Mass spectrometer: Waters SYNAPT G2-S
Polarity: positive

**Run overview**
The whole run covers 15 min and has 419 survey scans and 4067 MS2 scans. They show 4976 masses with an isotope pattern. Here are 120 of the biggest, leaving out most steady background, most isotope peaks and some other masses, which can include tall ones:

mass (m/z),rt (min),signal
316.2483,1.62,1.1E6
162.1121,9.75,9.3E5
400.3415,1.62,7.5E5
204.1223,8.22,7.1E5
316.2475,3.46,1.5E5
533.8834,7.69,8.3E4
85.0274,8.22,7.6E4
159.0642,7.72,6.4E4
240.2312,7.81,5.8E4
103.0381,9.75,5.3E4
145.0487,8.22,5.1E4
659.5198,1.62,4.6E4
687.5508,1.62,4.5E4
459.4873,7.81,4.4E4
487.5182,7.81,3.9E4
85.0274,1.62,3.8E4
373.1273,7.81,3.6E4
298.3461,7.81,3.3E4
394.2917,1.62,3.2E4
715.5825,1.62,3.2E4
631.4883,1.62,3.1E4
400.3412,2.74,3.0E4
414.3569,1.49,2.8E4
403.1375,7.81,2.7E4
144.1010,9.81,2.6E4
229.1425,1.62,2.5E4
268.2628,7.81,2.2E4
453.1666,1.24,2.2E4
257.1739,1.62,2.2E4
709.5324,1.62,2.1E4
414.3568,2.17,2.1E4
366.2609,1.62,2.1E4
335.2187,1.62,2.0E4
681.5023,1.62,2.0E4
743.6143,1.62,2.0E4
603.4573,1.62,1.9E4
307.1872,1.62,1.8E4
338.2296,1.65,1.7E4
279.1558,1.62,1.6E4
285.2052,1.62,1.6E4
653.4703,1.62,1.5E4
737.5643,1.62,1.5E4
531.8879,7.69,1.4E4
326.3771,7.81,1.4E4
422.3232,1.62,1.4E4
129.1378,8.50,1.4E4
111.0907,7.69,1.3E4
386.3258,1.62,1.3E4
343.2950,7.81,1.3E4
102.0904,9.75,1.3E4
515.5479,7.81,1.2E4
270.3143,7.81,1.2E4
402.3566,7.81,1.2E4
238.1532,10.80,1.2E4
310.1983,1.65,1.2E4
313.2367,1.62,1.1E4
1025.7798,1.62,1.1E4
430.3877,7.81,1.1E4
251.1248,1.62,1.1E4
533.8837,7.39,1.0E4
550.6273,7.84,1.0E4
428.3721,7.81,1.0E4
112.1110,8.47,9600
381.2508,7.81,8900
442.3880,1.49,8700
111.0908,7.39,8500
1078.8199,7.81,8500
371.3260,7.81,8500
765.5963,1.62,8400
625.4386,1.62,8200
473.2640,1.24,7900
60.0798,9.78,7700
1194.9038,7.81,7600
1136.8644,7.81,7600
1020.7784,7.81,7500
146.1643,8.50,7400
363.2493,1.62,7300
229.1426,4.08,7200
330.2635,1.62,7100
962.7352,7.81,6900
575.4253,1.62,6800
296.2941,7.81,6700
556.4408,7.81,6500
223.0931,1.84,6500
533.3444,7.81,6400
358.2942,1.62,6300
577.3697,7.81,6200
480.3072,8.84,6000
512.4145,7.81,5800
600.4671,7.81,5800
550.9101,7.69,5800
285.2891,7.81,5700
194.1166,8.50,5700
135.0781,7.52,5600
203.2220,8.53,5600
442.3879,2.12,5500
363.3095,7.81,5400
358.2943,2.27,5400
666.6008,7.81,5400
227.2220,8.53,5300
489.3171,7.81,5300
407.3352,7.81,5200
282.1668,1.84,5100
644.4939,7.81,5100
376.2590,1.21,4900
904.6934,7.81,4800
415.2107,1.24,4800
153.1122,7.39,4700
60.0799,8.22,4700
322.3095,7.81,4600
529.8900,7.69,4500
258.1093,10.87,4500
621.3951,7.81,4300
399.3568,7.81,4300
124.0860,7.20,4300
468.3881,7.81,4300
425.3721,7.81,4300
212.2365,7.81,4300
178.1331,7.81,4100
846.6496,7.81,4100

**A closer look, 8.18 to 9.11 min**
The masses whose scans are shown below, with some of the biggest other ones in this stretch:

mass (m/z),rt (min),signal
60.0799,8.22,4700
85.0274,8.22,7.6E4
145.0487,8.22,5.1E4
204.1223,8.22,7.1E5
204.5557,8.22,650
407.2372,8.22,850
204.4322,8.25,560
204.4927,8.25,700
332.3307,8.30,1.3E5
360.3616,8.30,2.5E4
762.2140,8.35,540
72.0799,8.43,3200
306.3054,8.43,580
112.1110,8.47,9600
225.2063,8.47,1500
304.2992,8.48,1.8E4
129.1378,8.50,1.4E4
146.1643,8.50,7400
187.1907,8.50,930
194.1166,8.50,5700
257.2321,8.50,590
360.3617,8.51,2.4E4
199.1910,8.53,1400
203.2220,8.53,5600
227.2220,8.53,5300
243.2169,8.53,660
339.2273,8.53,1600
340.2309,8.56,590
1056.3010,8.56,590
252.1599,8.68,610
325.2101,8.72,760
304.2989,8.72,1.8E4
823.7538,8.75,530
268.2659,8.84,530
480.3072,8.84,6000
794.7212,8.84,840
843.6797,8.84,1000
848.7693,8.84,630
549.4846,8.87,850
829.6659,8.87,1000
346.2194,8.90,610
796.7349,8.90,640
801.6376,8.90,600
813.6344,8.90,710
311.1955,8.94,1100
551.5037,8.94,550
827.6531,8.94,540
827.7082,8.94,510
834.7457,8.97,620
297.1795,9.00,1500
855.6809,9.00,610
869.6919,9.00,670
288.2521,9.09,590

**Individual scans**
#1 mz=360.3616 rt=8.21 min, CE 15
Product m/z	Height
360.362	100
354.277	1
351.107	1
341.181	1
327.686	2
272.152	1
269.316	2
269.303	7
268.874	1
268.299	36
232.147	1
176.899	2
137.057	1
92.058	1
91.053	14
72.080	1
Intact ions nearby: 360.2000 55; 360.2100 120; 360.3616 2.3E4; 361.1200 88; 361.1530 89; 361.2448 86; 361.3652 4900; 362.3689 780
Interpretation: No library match. Candidate ion formulas, none certain: C25H46N+, score 0.35.

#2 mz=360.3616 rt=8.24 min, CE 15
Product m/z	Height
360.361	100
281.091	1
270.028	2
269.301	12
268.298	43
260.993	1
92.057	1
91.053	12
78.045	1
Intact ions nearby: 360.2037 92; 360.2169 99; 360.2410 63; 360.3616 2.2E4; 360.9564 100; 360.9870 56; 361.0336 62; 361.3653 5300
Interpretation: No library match. Candidate ion formulas, none certain: C25H46N+, score 0.56. Under C25H46N+: assigned ions: 268.298 C18H38N+, 91.053 C7H7+.

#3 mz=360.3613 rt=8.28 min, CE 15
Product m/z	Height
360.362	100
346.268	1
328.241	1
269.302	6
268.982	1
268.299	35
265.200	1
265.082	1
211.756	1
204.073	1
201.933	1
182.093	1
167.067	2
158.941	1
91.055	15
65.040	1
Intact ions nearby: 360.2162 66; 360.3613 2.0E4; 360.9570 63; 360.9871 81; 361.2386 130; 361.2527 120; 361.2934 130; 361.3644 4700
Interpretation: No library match. Candidate ion formulas, none certain: C25H46N+, score 0.21.

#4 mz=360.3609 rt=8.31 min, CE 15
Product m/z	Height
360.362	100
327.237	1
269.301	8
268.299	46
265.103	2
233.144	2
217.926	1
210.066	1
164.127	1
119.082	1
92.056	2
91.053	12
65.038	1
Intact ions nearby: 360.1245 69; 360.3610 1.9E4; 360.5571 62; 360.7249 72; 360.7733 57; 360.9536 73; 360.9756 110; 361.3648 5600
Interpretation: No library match. Candidate ion formulas, none certain: C25H46N+, score 0.18.

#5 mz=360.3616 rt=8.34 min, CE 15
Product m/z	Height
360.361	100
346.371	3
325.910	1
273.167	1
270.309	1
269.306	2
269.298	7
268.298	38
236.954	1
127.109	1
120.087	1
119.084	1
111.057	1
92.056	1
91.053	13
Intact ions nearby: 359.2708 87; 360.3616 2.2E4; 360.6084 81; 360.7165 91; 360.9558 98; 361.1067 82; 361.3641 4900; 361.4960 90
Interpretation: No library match. Candidate ion formulas, none certain: C25H46N+, score 0.71. Under C25H46N+: assigned ions: 268.298 C18H38N+, 91.053 C7H7+.

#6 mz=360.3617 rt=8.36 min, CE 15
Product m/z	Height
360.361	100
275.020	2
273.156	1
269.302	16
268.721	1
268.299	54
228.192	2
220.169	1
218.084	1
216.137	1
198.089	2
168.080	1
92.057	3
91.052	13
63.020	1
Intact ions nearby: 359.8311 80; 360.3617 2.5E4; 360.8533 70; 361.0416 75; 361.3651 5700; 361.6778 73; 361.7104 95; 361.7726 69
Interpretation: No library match. Candidate ion formulas, none certain: C25H46N+, score 0.20.

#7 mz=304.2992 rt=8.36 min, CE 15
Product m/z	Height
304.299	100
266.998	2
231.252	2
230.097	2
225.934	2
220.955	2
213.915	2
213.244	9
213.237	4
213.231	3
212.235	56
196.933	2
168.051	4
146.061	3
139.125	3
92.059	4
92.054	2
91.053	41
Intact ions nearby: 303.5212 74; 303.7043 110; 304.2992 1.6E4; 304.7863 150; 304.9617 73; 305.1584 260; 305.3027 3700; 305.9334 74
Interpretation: Benzododecinium, CCCCCCCCCCCC[N+](C)(C)Cc1ccccc1 or a close isomer (C21H38N, [M]+). This scan alone may not settle the call.
Assigned peaks: 91.053 C7H7+ | 212.235 C14H30N+ (loss of C7H8) | 304.299 C21H38N+ precursor

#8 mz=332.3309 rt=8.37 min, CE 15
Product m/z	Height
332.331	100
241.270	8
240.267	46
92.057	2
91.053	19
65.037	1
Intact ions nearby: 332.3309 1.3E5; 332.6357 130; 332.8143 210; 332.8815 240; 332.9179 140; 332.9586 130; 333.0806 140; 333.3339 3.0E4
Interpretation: Ion formula C23H42N+; adduct and structure open. This scan alone may not settle the call.
Assigned peaks: 91.053 C7H7+ | 240.267 C16H34N+ (loss of C7H8) | 332.331 C23H42N+ precursor

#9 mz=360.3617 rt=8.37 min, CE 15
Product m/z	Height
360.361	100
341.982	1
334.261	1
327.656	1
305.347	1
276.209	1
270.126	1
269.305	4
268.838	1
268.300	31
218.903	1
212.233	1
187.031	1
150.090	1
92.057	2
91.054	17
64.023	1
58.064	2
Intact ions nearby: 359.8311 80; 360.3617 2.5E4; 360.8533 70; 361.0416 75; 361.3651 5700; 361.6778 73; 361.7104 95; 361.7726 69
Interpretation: [M]+ of C25H46N; probably Cetalkonium, CCCCCCCCCCCCCCCC[N+](C)(C)Cc1ccccc1 or a near isomer. This scan alone may not settle the call.
Assigned peaks: 58.064 C3H8N+ | 91.054 C7H7+ | 268.300 C18H38N+ (loss of C7H8) | 360.361 C25H46N+ precursor

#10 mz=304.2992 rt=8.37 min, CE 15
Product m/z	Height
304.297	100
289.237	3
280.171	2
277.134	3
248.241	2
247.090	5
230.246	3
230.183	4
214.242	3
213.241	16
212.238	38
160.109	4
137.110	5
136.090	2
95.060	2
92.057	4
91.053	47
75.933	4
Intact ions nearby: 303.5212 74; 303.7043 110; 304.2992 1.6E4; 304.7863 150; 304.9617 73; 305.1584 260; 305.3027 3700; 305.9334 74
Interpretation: [M]+ of C21H38N; a weak lead is Benzododecinium, CCCCCCCCCCCC[N+](C)(C)Cc1ccccc1 or something close to it. This scan alone may not settle the call.
Assigned peaks: 91.053 C7H7+ | 212.238 C14H30N+ (loss of C7H8) | 304.297 C21H38N+ precursor

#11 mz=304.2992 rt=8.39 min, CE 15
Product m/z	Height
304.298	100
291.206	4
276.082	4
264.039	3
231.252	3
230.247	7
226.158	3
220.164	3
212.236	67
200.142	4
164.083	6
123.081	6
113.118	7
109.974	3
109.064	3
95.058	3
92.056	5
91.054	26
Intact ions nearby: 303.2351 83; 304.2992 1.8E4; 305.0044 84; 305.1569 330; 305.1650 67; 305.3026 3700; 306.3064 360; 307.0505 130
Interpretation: [M]+ of C21H38N; a weak lead is Benzododecinium, CCCCCCCCCCCC[N+](C)(C)Cc1ccccc1 or something close to it.
Assigned peaks: 91.054 C7H7+ | 212.236 C14H30N+ (loss of C7H8) | 304.298 C21H38N+ precursor

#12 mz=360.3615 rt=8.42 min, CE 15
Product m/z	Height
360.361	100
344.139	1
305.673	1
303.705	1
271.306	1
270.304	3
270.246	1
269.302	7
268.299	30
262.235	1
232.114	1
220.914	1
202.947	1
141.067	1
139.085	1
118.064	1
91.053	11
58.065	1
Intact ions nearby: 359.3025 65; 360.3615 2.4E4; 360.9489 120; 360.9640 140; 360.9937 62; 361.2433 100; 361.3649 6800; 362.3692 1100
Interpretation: [M]+ of C25H46N; probably Cetalkonium, CCCCCCCCCCCCCCCC[N+](C)(C)Cc1ccccc1 or a near isomer. This scan alone may not settle the call.
Assigned peaks: 91.053 C7H7+ | 268.299 C18H38N+ (loss of C7H8) | 360.361 C25H46N+ precursor

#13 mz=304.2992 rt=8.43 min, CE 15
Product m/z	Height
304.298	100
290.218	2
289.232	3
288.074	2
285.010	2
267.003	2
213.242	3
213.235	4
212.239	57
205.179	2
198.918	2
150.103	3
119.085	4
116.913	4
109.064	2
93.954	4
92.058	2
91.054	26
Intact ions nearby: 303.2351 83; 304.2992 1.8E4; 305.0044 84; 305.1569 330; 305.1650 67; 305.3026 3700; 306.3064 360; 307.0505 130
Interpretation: Benzododecinium, CCCCCCCCCCCC[N+](C)(C)Cc1ccccc1 or a close isomer (C21H38N, [M]+). This scan alone may not settle the call.
Assigned peaks: 91.054 C7H7+ | 119.085 C9H11+ (loss of C12H27N) | 212.239 C14H30N+ (loss of C7H8) | 304.298 C21H38N+ precursor

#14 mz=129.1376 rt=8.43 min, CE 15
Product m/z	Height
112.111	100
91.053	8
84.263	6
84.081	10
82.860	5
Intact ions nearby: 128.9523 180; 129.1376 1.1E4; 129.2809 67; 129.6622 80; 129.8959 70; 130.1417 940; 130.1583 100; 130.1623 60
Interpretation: Ion formula C7H17N2+; adduct and structure open.
Assigned peaks: 84.081 C5H10N+ (loss of C2H7N) | 112.111 C7H14N+ (loss of NH3)
Possible structures for C7H16N2 [M+H]+ (probability): 0.09 1-Methylpyrrolidine-2-ethylamine, CN1CCCC1CCN | 0.06 (1-ethylpyrrolidin-2-yl)methanamine, CCN1CCCC1CN | 0.03 3-pyrrolidin-1-ylpropan-1-amine, NCCCN1CCCC1 | 0.82 other

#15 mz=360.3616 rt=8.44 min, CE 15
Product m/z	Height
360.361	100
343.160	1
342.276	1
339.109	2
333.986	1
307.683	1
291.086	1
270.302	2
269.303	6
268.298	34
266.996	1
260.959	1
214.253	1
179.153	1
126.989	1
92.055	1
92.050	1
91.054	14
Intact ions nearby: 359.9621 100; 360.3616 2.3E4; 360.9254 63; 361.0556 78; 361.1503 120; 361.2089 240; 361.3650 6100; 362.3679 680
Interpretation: [M]+ of C25H46N; probably Cetalkonium, CCCCCCCCCCCCCCCC[N+](C)(C)Cc1ccccc1 or a near isomer. This scan alone may not settle the call.
Assigned peaks: 91.054 C7H7+ | 268.298 C18H38N+ (loss of C7H8) | 360.361 C25H46N+ precursor

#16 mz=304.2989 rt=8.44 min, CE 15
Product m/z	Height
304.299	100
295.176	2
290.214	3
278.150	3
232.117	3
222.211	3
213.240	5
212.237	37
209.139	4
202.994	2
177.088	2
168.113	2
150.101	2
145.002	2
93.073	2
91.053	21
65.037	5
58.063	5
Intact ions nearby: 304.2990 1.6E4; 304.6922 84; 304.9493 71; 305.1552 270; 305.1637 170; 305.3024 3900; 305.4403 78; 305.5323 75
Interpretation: [M]+ of C21H38N; a weak lead is Benzododecinium, CCCCCCCCCCCC[N+](C)(C)Cc1ccccc1 or something close to it.
Assigned peaks: 58.063 C3H8N+ | 65.037 C5H5+ | 91.053 C7H7+ | 212.237 C14H30N+ (loss of C7H8) | 304.299 C21H38N+ precursor

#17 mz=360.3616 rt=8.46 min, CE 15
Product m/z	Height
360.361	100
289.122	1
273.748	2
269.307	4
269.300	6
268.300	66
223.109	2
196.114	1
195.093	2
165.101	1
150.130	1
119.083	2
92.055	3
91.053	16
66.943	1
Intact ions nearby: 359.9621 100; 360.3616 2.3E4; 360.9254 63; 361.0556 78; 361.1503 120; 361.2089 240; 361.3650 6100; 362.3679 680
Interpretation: [M]+ of C25H46N; probably Cetalkonium, CCCCCCCCCCCCCCCC[N+](C)(C)Cc1ccccc1 or a near isomer. This scan alone may not settle the call.
Assigned peaks: 91.053 C7H7+ | 268.300 C18H38N+ (loss of C7H8) | 360.361 C25H46N+ precursor

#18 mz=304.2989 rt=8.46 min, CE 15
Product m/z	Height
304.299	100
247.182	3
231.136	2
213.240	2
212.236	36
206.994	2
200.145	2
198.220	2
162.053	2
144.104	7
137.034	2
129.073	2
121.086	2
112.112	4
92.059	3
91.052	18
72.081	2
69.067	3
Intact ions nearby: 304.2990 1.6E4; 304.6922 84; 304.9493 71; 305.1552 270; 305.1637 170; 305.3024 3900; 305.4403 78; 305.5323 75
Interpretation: Benzododecinium, CCCCCCCCCCCC[N+](C)(C)Cc1ccccc1 or a close isomer (C21H38N, [M]+). Likely class: Benzene and substituted derivatives. This scan alone may not settle the call.
Assigned peaks: 72.081 C4H10N+ | 91.052 C7H7+ | 112.112 C7H14N+ (loss of C14H24) | 198.220 C13H28N+ (loss of C8H10) | 212.236 C14H30N+ (loss of C7H8) | 304.299 C21H38N+ precursor

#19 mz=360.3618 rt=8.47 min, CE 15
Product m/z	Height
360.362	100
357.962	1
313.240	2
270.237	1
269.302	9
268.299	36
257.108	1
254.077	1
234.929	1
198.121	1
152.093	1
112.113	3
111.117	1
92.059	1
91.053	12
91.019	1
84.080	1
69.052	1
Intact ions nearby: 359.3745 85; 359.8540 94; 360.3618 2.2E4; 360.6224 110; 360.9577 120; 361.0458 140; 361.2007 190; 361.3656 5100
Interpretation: [M]+ of C25H46N; probably Cetalkonium, CCCCCCCCCCCCCCCC[N+](C)(C)Cc1ccccc1 or a near isomer. This scan alone may not settle the call.
Assigned peaks: 91.053 C7H7+ | 112.113 C7H14N+ | 268.299 C18H38N+ (loss of C7H8) | 360.362 C25H46N+ precursor

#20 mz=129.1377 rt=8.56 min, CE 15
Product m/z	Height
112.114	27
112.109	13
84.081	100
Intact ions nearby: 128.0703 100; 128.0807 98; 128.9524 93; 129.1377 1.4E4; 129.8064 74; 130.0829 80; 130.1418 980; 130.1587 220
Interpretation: C7H17N2+; most likely C7H16N2 as [M+H]+. No structure assigned.
Assigned peaks: 84.081 C5H10N+ (loss of C2H7N)

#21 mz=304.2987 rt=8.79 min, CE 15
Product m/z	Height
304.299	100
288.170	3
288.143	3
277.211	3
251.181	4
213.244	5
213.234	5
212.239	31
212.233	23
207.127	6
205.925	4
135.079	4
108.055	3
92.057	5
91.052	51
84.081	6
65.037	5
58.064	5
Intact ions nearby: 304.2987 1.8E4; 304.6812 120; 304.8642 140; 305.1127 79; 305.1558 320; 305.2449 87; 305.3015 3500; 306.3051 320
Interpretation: Ion formula C21H38N+; adduct and structure open.
Assigned peaks: 58.064 C3H8N+ | 65.037 C5H5+ | 84.081 C5H10N+ | 91.052 C7H7+ | 212.239 C14H30N+ (loss of C7H8) | 304.299 C21H38N+ precursor

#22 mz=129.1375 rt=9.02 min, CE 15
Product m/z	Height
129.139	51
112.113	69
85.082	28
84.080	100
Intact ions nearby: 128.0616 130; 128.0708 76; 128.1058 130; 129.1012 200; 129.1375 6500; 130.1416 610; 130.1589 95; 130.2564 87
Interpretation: C7H17N2+; most likely C7H16N2 as [M+H]+. No structure assigned.
Assigned peaks: 84.080 C5H10N+ (loss of C2H7N) | 112.113 C7H14N+ (loss of NH3) | 129.139 C7H17N2+ precursor
Possible structures for C7H16N2 [M+H]+ (probability): 0.10 3-pyrrolidin-1-ylpropan-1-amine, NCCCN1CCCC1 | 0.06 (1-ethylpyrrolidin-2-yl)methanamine, CCN1CCCC1CN | 0.04 1-Methylpyrrolidine-2-ethylamine, CN1CCCC1CCN | 0.80 other

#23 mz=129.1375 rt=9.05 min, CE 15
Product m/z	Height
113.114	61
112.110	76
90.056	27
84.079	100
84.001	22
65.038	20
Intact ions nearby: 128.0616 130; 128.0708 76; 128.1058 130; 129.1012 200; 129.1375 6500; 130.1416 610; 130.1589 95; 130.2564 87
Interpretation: Ion formula C7H17N2+; adduct and structure open.
Assigned peaks: 65.038 C5H5+ | 84.079 C5H10N+ (loss of C2H7N) | 112.110 C7H14N+ (loss of NH3)

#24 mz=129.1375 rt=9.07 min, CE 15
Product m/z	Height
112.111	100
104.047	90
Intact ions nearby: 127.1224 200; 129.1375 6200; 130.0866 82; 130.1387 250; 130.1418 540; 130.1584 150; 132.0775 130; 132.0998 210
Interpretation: Ion formula C7H17N2+; adduct and structure open. This scan alone may not settle the call.
Assigned peaks: 112.111 C7H14N+ (loss of NH3)
Possible structures for C7H16N2 [M+H]+ (probability): 0.10 1-Methylpyrrolidine-2-ethylamine, CN1CCCC1CCN | 0.05 (1-ethylpyrrolidin-2-yl)methanamine, CCN1CCCC1CN | 0.85 other

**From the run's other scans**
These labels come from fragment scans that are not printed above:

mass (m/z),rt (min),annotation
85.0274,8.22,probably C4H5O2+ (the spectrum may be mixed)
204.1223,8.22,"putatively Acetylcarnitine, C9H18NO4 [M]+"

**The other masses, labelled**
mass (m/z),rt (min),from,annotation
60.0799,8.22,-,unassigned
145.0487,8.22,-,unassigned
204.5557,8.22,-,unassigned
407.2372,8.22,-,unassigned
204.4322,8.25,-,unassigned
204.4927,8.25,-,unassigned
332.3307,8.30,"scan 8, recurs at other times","probably C23H42N+ (perhaps background, or a peak's tail)"
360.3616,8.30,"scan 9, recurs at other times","likely Cetalkonium or an isomer, C25H46N [M]+, usually a lab contaminant (perhaps background, or a peak's tail)"
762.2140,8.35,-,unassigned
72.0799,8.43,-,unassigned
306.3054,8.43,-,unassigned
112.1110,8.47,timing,probably [M+H-NH3]+ of the molecule that gives 129.1378 (C7H16N2)
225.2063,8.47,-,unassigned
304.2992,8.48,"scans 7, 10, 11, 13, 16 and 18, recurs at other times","likely Benzododecinium or an isomer, C21H38N [M]+, usually a lab contaminant (perhaps background, or a peak's tail)"
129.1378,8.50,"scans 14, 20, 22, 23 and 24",probably C7H16N2 [M+H]+
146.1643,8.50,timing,probably [M+NH4]+ of the molecule that gives 129.1378 (C7H16N2)
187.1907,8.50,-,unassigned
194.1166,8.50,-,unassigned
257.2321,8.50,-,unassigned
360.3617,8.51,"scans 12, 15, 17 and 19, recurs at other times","likely Cetalkonium or an isomer, C25H46N [M]+, usually a lab contaminant (perhaps background, or a peak's tail)"
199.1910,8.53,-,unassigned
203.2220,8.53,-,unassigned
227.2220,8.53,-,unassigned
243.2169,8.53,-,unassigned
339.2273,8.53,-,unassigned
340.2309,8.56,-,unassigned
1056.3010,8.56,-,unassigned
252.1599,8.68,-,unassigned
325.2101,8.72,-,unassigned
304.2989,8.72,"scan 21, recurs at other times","C21H38N+ (perhaps background, or a peak's tail)"
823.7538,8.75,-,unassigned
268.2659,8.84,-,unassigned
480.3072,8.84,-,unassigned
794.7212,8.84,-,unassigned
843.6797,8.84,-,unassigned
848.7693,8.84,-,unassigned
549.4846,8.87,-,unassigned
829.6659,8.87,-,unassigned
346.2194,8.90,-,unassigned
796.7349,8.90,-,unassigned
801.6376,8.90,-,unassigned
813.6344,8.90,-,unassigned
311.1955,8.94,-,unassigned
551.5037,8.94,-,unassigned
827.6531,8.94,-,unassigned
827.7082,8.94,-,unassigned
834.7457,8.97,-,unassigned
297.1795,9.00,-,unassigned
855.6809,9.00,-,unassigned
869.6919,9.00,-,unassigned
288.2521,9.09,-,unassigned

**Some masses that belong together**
- At 8.50 min, 3 masses probably come from one molecule, C7H16N2: 129.1378 [M+H]+, 146.1643 [M+NH4]+ and 112.1110 [M+H-NH3]+.